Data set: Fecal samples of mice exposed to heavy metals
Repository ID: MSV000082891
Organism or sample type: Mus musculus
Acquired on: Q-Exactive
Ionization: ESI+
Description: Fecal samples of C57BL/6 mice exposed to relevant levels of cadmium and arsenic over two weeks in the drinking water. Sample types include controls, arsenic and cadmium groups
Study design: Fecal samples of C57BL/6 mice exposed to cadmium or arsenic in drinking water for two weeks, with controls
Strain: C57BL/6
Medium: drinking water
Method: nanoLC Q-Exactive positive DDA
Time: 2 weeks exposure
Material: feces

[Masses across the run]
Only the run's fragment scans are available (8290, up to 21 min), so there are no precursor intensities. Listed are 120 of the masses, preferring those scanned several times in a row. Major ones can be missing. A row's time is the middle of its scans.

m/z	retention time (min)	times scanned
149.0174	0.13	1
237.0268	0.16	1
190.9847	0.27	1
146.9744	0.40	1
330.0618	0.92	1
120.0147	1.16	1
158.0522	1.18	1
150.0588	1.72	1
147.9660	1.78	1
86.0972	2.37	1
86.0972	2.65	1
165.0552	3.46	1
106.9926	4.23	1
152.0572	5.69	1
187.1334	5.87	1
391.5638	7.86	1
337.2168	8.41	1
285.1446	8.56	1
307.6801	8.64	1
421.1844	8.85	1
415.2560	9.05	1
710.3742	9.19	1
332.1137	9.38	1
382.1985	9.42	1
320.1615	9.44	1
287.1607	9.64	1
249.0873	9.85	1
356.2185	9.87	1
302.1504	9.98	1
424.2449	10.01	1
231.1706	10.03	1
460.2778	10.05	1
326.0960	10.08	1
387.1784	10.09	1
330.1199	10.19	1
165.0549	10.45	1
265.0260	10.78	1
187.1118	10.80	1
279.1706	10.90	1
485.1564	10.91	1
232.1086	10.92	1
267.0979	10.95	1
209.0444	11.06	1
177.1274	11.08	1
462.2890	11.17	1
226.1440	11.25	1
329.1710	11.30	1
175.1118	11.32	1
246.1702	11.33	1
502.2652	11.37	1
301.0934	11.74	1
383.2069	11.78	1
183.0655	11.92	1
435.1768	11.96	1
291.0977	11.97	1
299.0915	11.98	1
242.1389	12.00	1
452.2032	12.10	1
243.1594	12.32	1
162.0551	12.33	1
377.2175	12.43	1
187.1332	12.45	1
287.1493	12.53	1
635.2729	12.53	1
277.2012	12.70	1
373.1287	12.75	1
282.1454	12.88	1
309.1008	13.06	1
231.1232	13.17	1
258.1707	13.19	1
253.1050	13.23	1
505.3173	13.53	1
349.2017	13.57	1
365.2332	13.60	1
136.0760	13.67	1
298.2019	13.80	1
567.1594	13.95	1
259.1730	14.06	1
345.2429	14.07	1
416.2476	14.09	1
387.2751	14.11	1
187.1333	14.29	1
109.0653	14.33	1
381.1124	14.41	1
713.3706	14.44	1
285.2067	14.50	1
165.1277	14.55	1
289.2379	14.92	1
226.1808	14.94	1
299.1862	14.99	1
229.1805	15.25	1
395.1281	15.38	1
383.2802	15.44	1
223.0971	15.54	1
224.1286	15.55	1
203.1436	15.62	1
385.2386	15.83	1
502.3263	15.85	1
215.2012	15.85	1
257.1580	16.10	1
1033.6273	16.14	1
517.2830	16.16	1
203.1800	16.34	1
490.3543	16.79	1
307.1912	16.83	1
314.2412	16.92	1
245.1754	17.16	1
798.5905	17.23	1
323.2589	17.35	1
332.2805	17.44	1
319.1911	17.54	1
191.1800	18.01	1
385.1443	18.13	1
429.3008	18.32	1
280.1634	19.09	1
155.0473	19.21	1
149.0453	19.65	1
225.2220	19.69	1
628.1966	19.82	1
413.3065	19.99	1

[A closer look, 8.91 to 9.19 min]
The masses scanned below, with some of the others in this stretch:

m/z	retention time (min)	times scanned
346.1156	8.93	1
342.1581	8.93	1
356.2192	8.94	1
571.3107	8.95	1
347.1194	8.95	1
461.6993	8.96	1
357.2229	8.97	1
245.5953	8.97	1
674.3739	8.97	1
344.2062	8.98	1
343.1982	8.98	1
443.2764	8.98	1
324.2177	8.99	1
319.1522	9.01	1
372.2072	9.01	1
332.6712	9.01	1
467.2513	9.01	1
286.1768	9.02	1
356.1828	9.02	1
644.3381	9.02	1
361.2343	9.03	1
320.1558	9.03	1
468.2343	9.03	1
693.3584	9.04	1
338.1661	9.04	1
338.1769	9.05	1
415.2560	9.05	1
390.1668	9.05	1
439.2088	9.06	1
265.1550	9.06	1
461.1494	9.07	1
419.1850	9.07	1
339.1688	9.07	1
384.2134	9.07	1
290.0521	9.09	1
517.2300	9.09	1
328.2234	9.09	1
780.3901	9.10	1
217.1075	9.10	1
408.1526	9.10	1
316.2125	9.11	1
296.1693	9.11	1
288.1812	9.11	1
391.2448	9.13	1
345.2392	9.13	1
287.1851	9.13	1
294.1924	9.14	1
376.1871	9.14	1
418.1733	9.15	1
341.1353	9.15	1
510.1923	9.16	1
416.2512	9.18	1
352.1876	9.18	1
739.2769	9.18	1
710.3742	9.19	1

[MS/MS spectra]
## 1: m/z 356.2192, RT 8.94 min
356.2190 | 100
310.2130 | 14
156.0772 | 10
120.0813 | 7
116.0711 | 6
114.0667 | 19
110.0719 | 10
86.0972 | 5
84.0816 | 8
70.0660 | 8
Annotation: Best ion formula, uncertain: C17H30N3O5+. This ion alone may not settle the call.
Assigned peaks: 70.0660: C4H8N+; 84.0816: C5H10N+; 86.0972: C5H12N+; 110.0719: C5H8N3+; 114.0667: C4H8N3O+; 120.0813: C8H10N+; 156.0772: C6H10N3O2+; 310.2130: C16H28N3O3+ loss of CH2O2; 356.2190: C17H30N3O5+ precursor

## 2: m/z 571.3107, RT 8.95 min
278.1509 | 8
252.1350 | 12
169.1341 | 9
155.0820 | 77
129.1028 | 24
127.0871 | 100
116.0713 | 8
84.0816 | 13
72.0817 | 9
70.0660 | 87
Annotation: Likely formula C25H42N6O9 ([M+H]+, ion C25H43N6O9+). Likely class: Polypeptides.
Ranked candidates for C25H42N6O9 [M+H]+: CC(C)C(NC(=O)C(NC(=O)C(NC(=O)C1CCCN1C(=O)C1CCCN1C(=O)CN)C(C)O)C(C)O)C(=O)O (in silico) 0.15; not listed 0.85
Assigned peaks: 70.0660: C4H8N+; 72.0817: C4H10N+; 84.0816: C5H10N+; 116.0713: C5H10NO2+; 127.0871: C6H11N2O+; 129.1028: C6H13N2O+; 155.0820: C7H11N2O2+; 169.1341: C9H17N2O+; 252.1350: C12H18N3O3+; 278.1509: C14H20N3O3+

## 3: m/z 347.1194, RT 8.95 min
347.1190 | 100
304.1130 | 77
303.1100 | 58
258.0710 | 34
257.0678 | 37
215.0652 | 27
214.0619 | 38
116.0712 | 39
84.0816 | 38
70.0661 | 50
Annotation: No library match. No confident formula. Small ions: 116.0712 C5H10NO2+, 84.0816 C5H10N+, 70.0661 C4H8N+. Often a marker: 84.0816 (lysine or pipecolate immonium), 70.0661 (proline immonium); isomers are possible.

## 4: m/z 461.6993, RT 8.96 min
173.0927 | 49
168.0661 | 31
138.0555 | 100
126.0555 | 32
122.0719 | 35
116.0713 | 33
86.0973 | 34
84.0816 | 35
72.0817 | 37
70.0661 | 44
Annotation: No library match. No confident formula. Small ions: 173.0927 C7H13N2O3+, 122.0719 C6H8N3+, 116.0713 C5H10NO2+, 86.0973 C5H12N+, 84.0816 C5H10N+, 72.0817 C4H10N+, 70.0661 C4H8N+. Often a marker: 86.0973 (leucine or isoleucine immonium), 84.0816 (lysine or pipecolate immonium), 70.0661 (proline immonium); isomers are possible.

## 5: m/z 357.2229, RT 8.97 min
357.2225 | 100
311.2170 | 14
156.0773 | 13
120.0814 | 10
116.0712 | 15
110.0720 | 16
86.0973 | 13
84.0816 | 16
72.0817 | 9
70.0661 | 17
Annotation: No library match. No confident formula. Small ions: 156.0773 C6H10N3O2+, 120.0814 C8H10N+, 116.0712 C5H10NO2+, 110.0720 C5H8N3+, 86.0973 C5H12N+, 84.0816 C5H10N+, 72.0817 C4H10N+, 70.0661 C4H8N+. Often a marker: 120.0814 (phenylalanine immonium), 110.0720 (histidine immonium), 86.0973 (leucine or isoleucine immonium); isomers are possible.

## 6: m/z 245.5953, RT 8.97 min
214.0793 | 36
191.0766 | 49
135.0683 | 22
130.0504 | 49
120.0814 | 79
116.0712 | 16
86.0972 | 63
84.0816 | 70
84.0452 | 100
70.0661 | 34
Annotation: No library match. No confident formula.

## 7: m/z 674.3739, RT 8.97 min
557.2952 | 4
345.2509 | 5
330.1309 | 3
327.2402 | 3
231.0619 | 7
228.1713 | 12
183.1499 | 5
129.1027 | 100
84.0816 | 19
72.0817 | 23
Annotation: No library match. No confident formula. Small ions: 84.0816 C5H10N+, 72.0817 C4H10N+. Often a marker: 84.0816 (lysine or pipecolate immonium); isomers are possible.

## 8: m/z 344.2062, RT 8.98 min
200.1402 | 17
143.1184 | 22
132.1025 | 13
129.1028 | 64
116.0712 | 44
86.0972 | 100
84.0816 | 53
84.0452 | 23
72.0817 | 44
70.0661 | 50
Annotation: Best ion formula, uncertain: C17H30NO6+. This ion alone may not settle the call.
Assigned peaks: 70.0661: C4H8N+; 72.0817: C4H10N+; 84.0452: C4H6NO+; 84.0816: C5H10N+; 86.0972: C5H12N+; 116.0712: C5H10NO2+; 132.1025: C6H14NO2+

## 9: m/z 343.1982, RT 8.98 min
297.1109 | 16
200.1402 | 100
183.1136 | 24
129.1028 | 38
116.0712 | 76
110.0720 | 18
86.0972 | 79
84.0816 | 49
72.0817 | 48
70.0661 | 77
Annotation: Likely formula C15H26N4O5 ([M+H]+, ion C15H27N4O5+). Likely class: Carboxylic acids and derivatives.
Ranked candidates for C15H26N4O5 [M+H]+: Asn-Ile-Pro, CCC(C)C(NC(=O)C(N)CC(N)=O)C(=O)N1CCCC1C(=O)O 0.11; Asn-Leu-Pro, CC(C)CC(NC(=O)C(N)CC(N)=O)C(=O)N1CCCC1C(=O)O 0.06; not listed 0.83
Assigned peaks: 70.0661: C4H8N+; 72.0817: C4H10N+; 84.0816: C5H10N+; 86.0972: C5H12N+; 110.0720: C5H8N3+; 116.0712: C5H10NO2+; 129.1028: C6H13N2O+; 183.1136: C9H15N2O2+; 200.1402: C9H18N3O2+

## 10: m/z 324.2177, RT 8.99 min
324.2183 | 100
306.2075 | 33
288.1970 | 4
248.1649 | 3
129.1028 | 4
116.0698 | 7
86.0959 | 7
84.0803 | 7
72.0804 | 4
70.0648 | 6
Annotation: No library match. Ranked ion formulas (unconfirmed): C18H30NO4+, score 0.95. Top candidate: [M+H]+ of C18H29NO4. Assuming C18H30NO4+: fragment formulas: 306.2075 C18H28NO3+, 288.1970 C18H26NO2+, 248.1649 C15H22NO2+, 72.0804 C4H10N+, 70.0648 C4H8N+. Mass differences fit H2O to 306.2075, 2 H2O to 288.1970.

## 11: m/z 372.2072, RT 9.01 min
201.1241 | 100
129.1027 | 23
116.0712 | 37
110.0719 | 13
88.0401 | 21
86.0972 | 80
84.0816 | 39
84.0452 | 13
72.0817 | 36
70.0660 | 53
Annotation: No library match. Ranked ion formulas (unconfirmed): C16H30N5O3S+, score 0.20. Small ions: 116.0712 C5H10NO2+, 110.0719 C5H8N3+, 88.0401 C3H6NO2+, 86.0972 C5H12N+, 84.0816 C5H10N+, 84.0452 C4H6NO+, 72.0817 C4H10N+, 70.0660 C4H8N+. Often a marker: 86.0972 (leucine or isoleucine immonium), 84.0816 (lysine or pipecolate immonium), 70.0660 (proline immonium); isomers are possible.

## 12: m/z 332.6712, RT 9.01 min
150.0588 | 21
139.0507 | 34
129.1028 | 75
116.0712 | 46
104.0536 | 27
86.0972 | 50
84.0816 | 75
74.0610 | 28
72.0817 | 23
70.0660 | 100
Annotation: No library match. No confident formula. Small ions: 116.0712 C5H10NO2+, 86.0972 C5H12N+, 84.0816 C5H10N+, 74.0610 C3H8NO+, 72.0817 C4H10N+, 70.0660 C4H8N+. Often a marker: 84.0816 (lysine or pipecolate immonium), 70.0660 (proline immonium); isomers are possible.

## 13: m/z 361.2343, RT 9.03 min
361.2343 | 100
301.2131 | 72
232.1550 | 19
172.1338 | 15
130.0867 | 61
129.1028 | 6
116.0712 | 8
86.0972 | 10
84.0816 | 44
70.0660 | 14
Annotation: Likely formula C17H32N2O6 ([M+H]+, ion C17H33N2O6+). Likely class: Carboxylic acids and derivatives.
Assigned peaks: 70.0660: C4H8N+; 84.0816: C5H10N+; 86.0972: C5H12N+; 116.0712: C5H10NO2+; 129.1028: C6H13N2O+; 130.0867: C6H12NO2+; 172.1338: C9H18NO2+; 232.1550: C11H22NO4+; 301.2131: C15H29N2O4+ loss of C2H4O2; 361.2343: C17H33N2O6+ precursor

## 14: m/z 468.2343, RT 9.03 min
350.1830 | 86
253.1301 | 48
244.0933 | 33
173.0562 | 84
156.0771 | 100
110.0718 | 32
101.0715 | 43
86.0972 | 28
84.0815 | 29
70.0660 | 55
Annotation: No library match. Ranked ion formulas (unconfirmed): C22H34N3O8+, score 0.15. Small ions: 173.0562 C6H9N2O4+, 156.0771 C6H10N3O2+, 110.0718 C5H8N3+, 101.0715 C4H9N2O+, 86.0972 C5H12N+, 84.0815 C5H10N+, 70.0660 C4H8N+. Often a marker: 110.0718 (histidine immonium), 86.0972 (leucine or isoleucine immonium), 84.0815 (lysine or pipecolate immonium); isomers are possible.

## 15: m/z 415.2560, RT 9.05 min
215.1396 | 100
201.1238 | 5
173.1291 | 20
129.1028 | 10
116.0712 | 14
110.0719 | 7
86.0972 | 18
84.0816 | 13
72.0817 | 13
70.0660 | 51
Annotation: Likely formula C19H34N4O6 ([M+H]+, ion C19H35N4O6+). Likely class: Polypeptides.
Ranked candidates for C19H34N4O6 [M+H]+: CCC(C)C(NC(=O)C(N)CO)C(=O)N1CCCC1C(=O)NC(C(=O)O)C(C)C (in silico) 0.08; CC(C)CC(NC(=O)C(N)CO)C(=O)N1CCCC1C(=O)NC(C(=O)O)C(C)C (in silico) 0.04; not listed 0.88
Assigned peaks: 70.0660: C4H8N+; 72.0817: C4H10N+; 84.0816: C5H10N+; 86.0972: C5H12N+; 110.0719: C5H8N3+; 116.0712: C5H10NO2+; 129.1028: C6H13N2O+; 173.1291: C8H17N2O2+; 201.1238: C9H17N2O3+; 215.1396: C10H19N2O3+

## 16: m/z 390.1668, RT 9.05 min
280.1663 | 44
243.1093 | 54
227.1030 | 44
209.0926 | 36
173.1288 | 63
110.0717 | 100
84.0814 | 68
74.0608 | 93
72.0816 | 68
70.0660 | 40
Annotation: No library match. No confident formula. Small ions: 110.0717 C5H8N3+, 84.0814 C5H10N+, 74.0608 C3H8NO+, 72.0816 C4H10N+, 70.0660 C4H8N+. Often a marker: 110.0717 (histidine immonium), 84.0814 (lysine or pipecolate immonium), 70.0660 (proline immonium); isomers are possible.

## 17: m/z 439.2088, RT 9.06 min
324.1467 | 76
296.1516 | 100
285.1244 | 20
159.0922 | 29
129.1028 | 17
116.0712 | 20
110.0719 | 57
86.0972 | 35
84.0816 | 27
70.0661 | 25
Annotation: Likely NC(Cc1cnc[nH]1)C(=O)NC(Cc1c[nH]c2ccccc12)C(=O)N1CCCC1C(=O)O or a close isomer (C22H26N6O4, [M+H]+). Likely class: Carboxylic acids and derivatives.
Assigned peaks: 70.0661: C4H8N+; 84.0816: C5H10N+; 86.0972: C5H12N+; 110.0719: C5H8N3+; 116.0712: C5H10NO2+; 129.1028: C6H13N2O+; 159.0922: C10H11N2+; 285.1244: C16H17N2O3+; 296.1516: C16H18N5O+; 324.1467: C17H18N5O2+

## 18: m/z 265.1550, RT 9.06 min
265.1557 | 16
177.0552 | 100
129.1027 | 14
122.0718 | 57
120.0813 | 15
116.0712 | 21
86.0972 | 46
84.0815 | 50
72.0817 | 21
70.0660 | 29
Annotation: Feruloylputrescine, COc1cc(C=CC(=O)NCCCCN)ccc1O or a close isomer (C14H20N2O3, [M+H]+). Likely class: Cinnamic acids and derivatives.
Ranked candidates for C14H20N2O3 [M+H]+: Feruloylputrescine, COc1cc(C=CC(=O)NCCCCN)ccc1O 0.38; COc1ccc(C=CC(=O)NCCCCN)cc1O 0.07; not listed 0.55
Assigned peaks: 70.0660: C4H8N+; 72.0817: C4H10N+; 84.0815: C5H10N+; 86.0972: C5H12N+; 116.0712: C5H10NO2+; 120.0813: C8H10N+; 129.1027: C6H13N2O+; 177.0552: C10H9O3+ loss of C4H12N2; 265.1557: C14H21N2O3+ precursor

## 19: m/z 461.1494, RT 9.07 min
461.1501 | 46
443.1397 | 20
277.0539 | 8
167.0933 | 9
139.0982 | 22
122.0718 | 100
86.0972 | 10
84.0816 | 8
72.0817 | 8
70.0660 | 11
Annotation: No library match. Ranked ion formulas (unconfirmed): C21H25N4O6S+, score 0.32. Mass differences fit H2O to 443.1397. Small ions: 139.0982 C6H11N4+, 122.0718 C6H8N3+, 86.0972 C5H12N+, 84.0816 C5H10N+, 72.0817 C4H10N+, 70.0660 C4H8N+.

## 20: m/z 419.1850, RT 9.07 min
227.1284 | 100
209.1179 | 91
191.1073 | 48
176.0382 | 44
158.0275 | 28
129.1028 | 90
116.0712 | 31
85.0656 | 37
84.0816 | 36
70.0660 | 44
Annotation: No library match. Ranked ion formulas (unconfirmed): C18H31N2O7S+, score 0.45. Small ions: 116.0712 C5H10NO2+, 85.0656 C5H9O+, 84.0816 C5H10N+, 70.0660 C4H8N+. Often a marker: 84.0816 (lysine or pipecolate immonium), 70.0660 (proline immonium); isomers are possible.

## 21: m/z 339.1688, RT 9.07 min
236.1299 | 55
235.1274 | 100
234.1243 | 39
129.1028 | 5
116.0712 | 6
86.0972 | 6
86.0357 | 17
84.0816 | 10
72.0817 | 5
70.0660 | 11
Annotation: Best ion formula, uncertain: C15H23N4O5+. This scan alone may not settle the call.
Assigned peaks: 70.0660: C4H8N+; 72.0817: C4H10N+; 84.0816: C5H10N+; 86.0972: C5H12N+; 116.0712: C5H10NO2+; 129.1028: C6H13N2O+; 234.1243: C12H16N3O2+; 236.1299: C13H18NO3+

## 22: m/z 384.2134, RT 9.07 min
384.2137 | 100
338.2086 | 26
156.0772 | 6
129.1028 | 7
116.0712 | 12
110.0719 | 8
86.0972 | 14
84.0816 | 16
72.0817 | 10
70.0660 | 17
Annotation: Tentatively CCCNC(=O)C1OC1C(=O)NC(C(=O)N1CCCC1C(=O)O)C(C)CC or a related isomer (C18H29N3O6, [M+H]+).
Ranked candidates for C18H29N3O6 [M+H]+: CCCNC(=O)C1OC1C(=O)NC(C(=O)N1CCCC1C(=O)O)C(C)CC 0.16; not listed 0.84
Assigned peaks: 70.0660: C4H8N+; 72.0817: C4H10N+; 84.0816: C5H10N+; 86.0972: C5H12N+; 110.0719: C5H8N3+; 116.0712: C5H10NO2+; 129.1028: C6H13N2O+; 156.0772: C6H10N3O2+; 338.2086: C17H28N3O4+ loss of CH2O2; 384.2137: C18H30N3O6+ precursor

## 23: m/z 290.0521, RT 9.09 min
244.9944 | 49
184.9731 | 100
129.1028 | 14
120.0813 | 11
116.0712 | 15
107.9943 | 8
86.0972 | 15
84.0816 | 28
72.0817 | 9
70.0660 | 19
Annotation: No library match. Ranked ion formulas (unconfirmed): C10H12NO9+, score 0.84; C11H16NO4S2+, score 0.12. Top candidate: [M+H]+ of C10H11NO9. Assuming C10H12NO9+: assigned ions: 244.9944 C8H5O9+, 107.9943 CH2NO5+, 70.0660 C4H8N+. Mass differences fit C2H7N to 244.9944.

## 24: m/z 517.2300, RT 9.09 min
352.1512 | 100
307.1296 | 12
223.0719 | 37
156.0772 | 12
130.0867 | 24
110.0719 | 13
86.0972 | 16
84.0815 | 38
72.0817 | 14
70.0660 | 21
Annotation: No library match. No confident formula. Small ions: 156.0772 C6H10N3O2+, 110.0719 C5H8N3+, 86.0972 C5H12N+, 84.0815 C5H10N+, 72.0817 C4H10N+, 70.0660 C4H8N+. Often a marker: 86.0972 (leucine or isoleucine immonium), 84.0815 (lysine or pipecolate immonium), 70.0660 (proline immonium); isomers are possible.

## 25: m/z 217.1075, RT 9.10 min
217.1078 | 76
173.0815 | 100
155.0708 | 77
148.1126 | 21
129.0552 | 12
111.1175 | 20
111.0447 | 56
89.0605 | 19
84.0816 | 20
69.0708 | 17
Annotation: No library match. No confident formula. Small ions: 148.1126 C10H14N+, 111.1175 C8H15+, 111.0447 C6H7O2+, 89.0605 C4H9O2+, 84.0816 C5H10N+, 69.0708 C5H9+. Often a marker: 89.0605 (polyethylene glycol unit), 84.0816 (lysine or pipecolate immonium); isomers are possible.

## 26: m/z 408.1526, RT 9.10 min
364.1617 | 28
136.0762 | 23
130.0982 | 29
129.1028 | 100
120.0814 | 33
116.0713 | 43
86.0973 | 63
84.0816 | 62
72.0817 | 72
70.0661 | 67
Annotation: Best ion formula, uncertain: C20H23N3NaO5+. This ion alone may not settle the call.
Assigned peaks: 70.0661: C4H8N+; 72.0817: C4H10N+; 84.0816: C5H10N+; 86.0973: C5H12N+; 116.0713: C5H10NO2+; 120.0814: C8H10N+; 129.1028: C6H13N2O+; 130.0982: C5H12N3O+; 136.0762: C8H10NO+

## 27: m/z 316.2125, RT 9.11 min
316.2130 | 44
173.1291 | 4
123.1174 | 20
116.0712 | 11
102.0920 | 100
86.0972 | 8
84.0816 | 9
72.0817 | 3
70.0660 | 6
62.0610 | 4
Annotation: Likely formula C16H29NO5 ([M+H]+, ion C16H30NO5+). Likely class: Fatty Acyls.
Ranked candidates for C16H29NO5 [M+H]+: COC(=O)CCC(=O)OCCN1C(C)(C)CC(O)CC1(C)C 0.10; CC1(C)CC(OC(=O)CCCC(=O)O)CC(C)(C)N1CCO (in silico) 0.04; COC(=O)CCC(=O)OC1CC(C)(C)N(CCO)C(C)(C)C1 (in silico) 0.04; not listed 0.82
Assigned peaks: 62.0610: C2H8NO+; 70.0660: C4H8N+; 84.0816: C5H10N+; 86.0972: C5H12N+; 102.0920: C5H12NO+; 116.0712: C5H10NO2+; 123.1174: C9H15+; 316.2130: C16H30NO5+ precursor

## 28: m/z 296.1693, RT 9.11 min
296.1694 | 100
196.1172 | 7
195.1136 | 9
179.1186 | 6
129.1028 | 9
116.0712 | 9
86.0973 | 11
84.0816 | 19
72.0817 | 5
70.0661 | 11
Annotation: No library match. Ranked ion formulas (unconfirmed): C16H26NO2S+, score 0.10. Small ions: 116.0712 C5H10NO2+, 86.0973 C5H12N+, 84.0816 C5H10N+, 72.0817 C4H10N+, 70.0661 C4H8N+. Often a marker: 86.0973 (leucine or isoleucine immonium), 84.0816 (lysine or pipecolate immonium), 70.0661 (proline immonium); isomers are possible.

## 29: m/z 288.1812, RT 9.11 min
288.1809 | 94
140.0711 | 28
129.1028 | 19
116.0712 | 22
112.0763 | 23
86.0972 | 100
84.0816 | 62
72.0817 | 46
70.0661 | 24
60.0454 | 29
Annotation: Likely formula C14H25NO5 ([M+H]+, ion C14H26NO5+). This scan alone may not settle the call.
Assigned peaks: 60.0454: C2H6NO+; 70.0661: C4H8N+; 72.0817: C4H10N+; 84.0816: C5H10N+; 86.0972: C5H12N+; 112.0763: C6H10NO+; 116.0712: C5H10NO2+; 140.0711: C7H10NO2+; 288.1809: C14H26NO5+ precursor

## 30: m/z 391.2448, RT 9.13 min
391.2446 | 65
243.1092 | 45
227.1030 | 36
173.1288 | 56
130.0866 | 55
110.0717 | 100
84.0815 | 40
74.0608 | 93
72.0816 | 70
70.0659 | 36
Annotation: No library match. No confident formula. Small ions: 110.0717 C5H8N3+, 84.0815 C5H10N+, 74.0608 C3H8NO+, 72.0816 C4H10N+, 70.0659 C4H8N+. Often a marker: 110.0717 (histidine immonium), 84.0815 (lysine or pipecolate immonium), 70.0659 (proline immonium); isomers are possible.

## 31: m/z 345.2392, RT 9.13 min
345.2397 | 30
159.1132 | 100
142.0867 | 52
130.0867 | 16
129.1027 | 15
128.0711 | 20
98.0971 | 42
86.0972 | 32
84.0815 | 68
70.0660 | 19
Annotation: Likely formula C17H32N2O5 ([M+H]+, ion C17H33N2O5+). This scan alone may not settle the call.
Assigned peaks: 70.0660: C4H8N+; 84.0815: C5H10N+; 86.0972: C5H12N+; 98.0971: C6H12N+; 128.0711: C6H10NO2+; 129.1027: C6H13N2O+; 130.0867: C6H12NO2+; 142.0867: C7H12NO2+; 159.1132: C7H15N2O2+; 345.2397: C17H33N2O5+ precursor

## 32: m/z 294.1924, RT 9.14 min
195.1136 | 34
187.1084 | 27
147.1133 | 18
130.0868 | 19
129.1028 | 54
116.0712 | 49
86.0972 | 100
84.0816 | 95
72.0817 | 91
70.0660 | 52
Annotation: Best ion formula, uncertain: C13H28NO6+. This scan alone may not settle the call.

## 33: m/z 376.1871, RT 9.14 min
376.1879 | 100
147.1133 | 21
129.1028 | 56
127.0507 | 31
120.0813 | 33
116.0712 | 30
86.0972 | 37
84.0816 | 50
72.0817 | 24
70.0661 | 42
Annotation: Best ion formula, uncertain: C19H26N3O5+.
Assigned peaks: 70.0661: C4H8N+; 72.0817: C4H10N+; 84.0816: C5H10N+; 86.0972: C5H12N+; 116.0712: C5H10NO2+; 120.0813: C8H10N+; 127.0507: C5H7N2O2+; 129.1028: C6H13N2O+; 147.1133: C6H15N2O2+; 376.1879: C19H26N3O5+ precursor

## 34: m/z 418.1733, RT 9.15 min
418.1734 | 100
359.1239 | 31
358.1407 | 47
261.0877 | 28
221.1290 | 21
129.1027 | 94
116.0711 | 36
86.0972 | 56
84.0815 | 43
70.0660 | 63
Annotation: Likely CCn1cc(C(=O)NC(CCCNC(=N)N)C(=O)O)c(=O)c2cc3c(cc21)OCO3 or a close isomer (C19H23N5O6, [M+H]+). Likely class: Carboxylic acids and derivatives.
Ranked candidates for C19H23N5O6 [M+H]+: CCn1cc(C(=O)NC(CCCNC(=N)N)C(=O)O)c(=O)c2cc3c(cc21)OCO3 0.13; not listed 0.87
Assigned peaks: 70.0660: C4H8N+; 84.0815: C5H10N+; 86.0972: C5H12N+; 116.0711: C5H10NO2+; 129.1027: C6H13N2O+; 221.1290: C12H17N2O2+; 261.0877: C13H13N2O4+; 358.1407: C18H20N3O5+ loss of CH4N2O; 359.1239: C16H17N5O5+•; 418.1734: C19H24N5O6+ precursor

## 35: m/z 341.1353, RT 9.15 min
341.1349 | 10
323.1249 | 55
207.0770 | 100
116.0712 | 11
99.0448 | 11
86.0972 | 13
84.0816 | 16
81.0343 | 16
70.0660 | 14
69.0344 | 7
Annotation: Best ion formula, uncertain: C15H21N2O7+.
Ranked candidates for C15H20N2O7 [M+H]+: Cc1cc2[nH]c(=O)c(=O)n(CC(O)C(O)C(O)CO)c2cc1CO (in silico) 0.12; not listed 0.88
Assigned peaks: 69.0344: C4H5O+; 70.0660: C4H8N+; 81.0343: C5H5O+; 84.0816: C5H10N+; 86.0972: C5H12N+; 99.0448: C5H7O2+; 116.0712: C5H10NO2+; 207.0770: C10H11N2O3+; 323.1249: C15H19N2O6+ loss of H2O; 341.1349: C15H21N2O7+ precursor

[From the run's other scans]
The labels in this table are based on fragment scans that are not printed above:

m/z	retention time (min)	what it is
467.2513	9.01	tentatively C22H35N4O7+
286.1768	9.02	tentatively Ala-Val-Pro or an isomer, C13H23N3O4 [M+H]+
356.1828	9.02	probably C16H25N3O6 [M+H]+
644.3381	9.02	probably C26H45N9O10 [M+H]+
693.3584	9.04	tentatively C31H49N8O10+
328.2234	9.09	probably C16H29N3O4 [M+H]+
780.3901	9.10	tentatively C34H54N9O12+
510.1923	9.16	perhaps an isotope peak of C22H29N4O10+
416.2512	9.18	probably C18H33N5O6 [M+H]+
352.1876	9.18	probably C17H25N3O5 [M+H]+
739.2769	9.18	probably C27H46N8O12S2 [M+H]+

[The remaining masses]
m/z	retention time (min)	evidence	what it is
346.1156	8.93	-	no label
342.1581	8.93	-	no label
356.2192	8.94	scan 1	tentatively C17H30N3O5+
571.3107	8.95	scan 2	probably C25H42N6O9 [M+H]+
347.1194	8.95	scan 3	no label
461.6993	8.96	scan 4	no label
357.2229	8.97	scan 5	no label
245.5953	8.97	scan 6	no label
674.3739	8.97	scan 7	no label
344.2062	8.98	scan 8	tentatively C17H30NO6+
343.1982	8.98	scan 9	probably C15H26N4O5 [M+H]+
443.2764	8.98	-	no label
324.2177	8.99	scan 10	no label
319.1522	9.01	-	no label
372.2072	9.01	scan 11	no label
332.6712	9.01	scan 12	no label
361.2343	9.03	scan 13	probably C17H32N2O6 [M+H]+
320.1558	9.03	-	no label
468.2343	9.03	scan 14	no label
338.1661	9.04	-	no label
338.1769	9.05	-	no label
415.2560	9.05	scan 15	probably C19H34N4O6 [M+H]+
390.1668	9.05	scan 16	no label
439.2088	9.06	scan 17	likely NC(Cc1cnc[nH]1)C(=O)NC(Cc1c[nH]c2ccccc12)C(=O)N1CCCC1C(=O)O or an isomer, C22H26N6O4 [M+H]+
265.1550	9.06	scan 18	Feruloylputrescine or an isomer, C14H20N2O3 [M+H]+
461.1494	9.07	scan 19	no label
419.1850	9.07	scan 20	no label
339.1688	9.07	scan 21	tentatively C15H23N4O5+
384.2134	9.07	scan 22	tentatively CCCNC(=O)C1OC1C(=O)NC(C(=O)N1CCCC1C(=O)O)C(C)CC or an isomer, C18H29N3O6 [M+H]+
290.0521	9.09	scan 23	no label
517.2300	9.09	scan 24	no label
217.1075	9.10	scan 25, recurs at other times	no label (perhaps background, or a peak's tail)
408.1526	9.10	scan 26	tentatively C20H23N3NaO5+
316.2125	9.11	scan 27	probably C16H29NO5 [M+H]+
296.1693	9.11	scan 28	no label
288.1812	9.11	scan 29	probably C14H25NO5 [M+H]+
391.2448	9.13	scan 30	no label
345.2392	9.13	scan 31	probably C17H32N2O5 [M+H]+
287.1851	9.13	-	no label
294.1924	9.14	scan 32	tentatively C13H28NO6+
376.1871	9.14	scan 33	tentatively C19H26N3O5+
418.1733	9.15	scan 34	likely CCn1cc(C(=O)NC(CCCNC(=N)N)C(=O)O)c(=O)c2cc3c(cc21)OCO3 or an isomer, C19H23N5O6 [M+H]+
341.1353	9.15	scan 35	tentatively C15H21N2O7+
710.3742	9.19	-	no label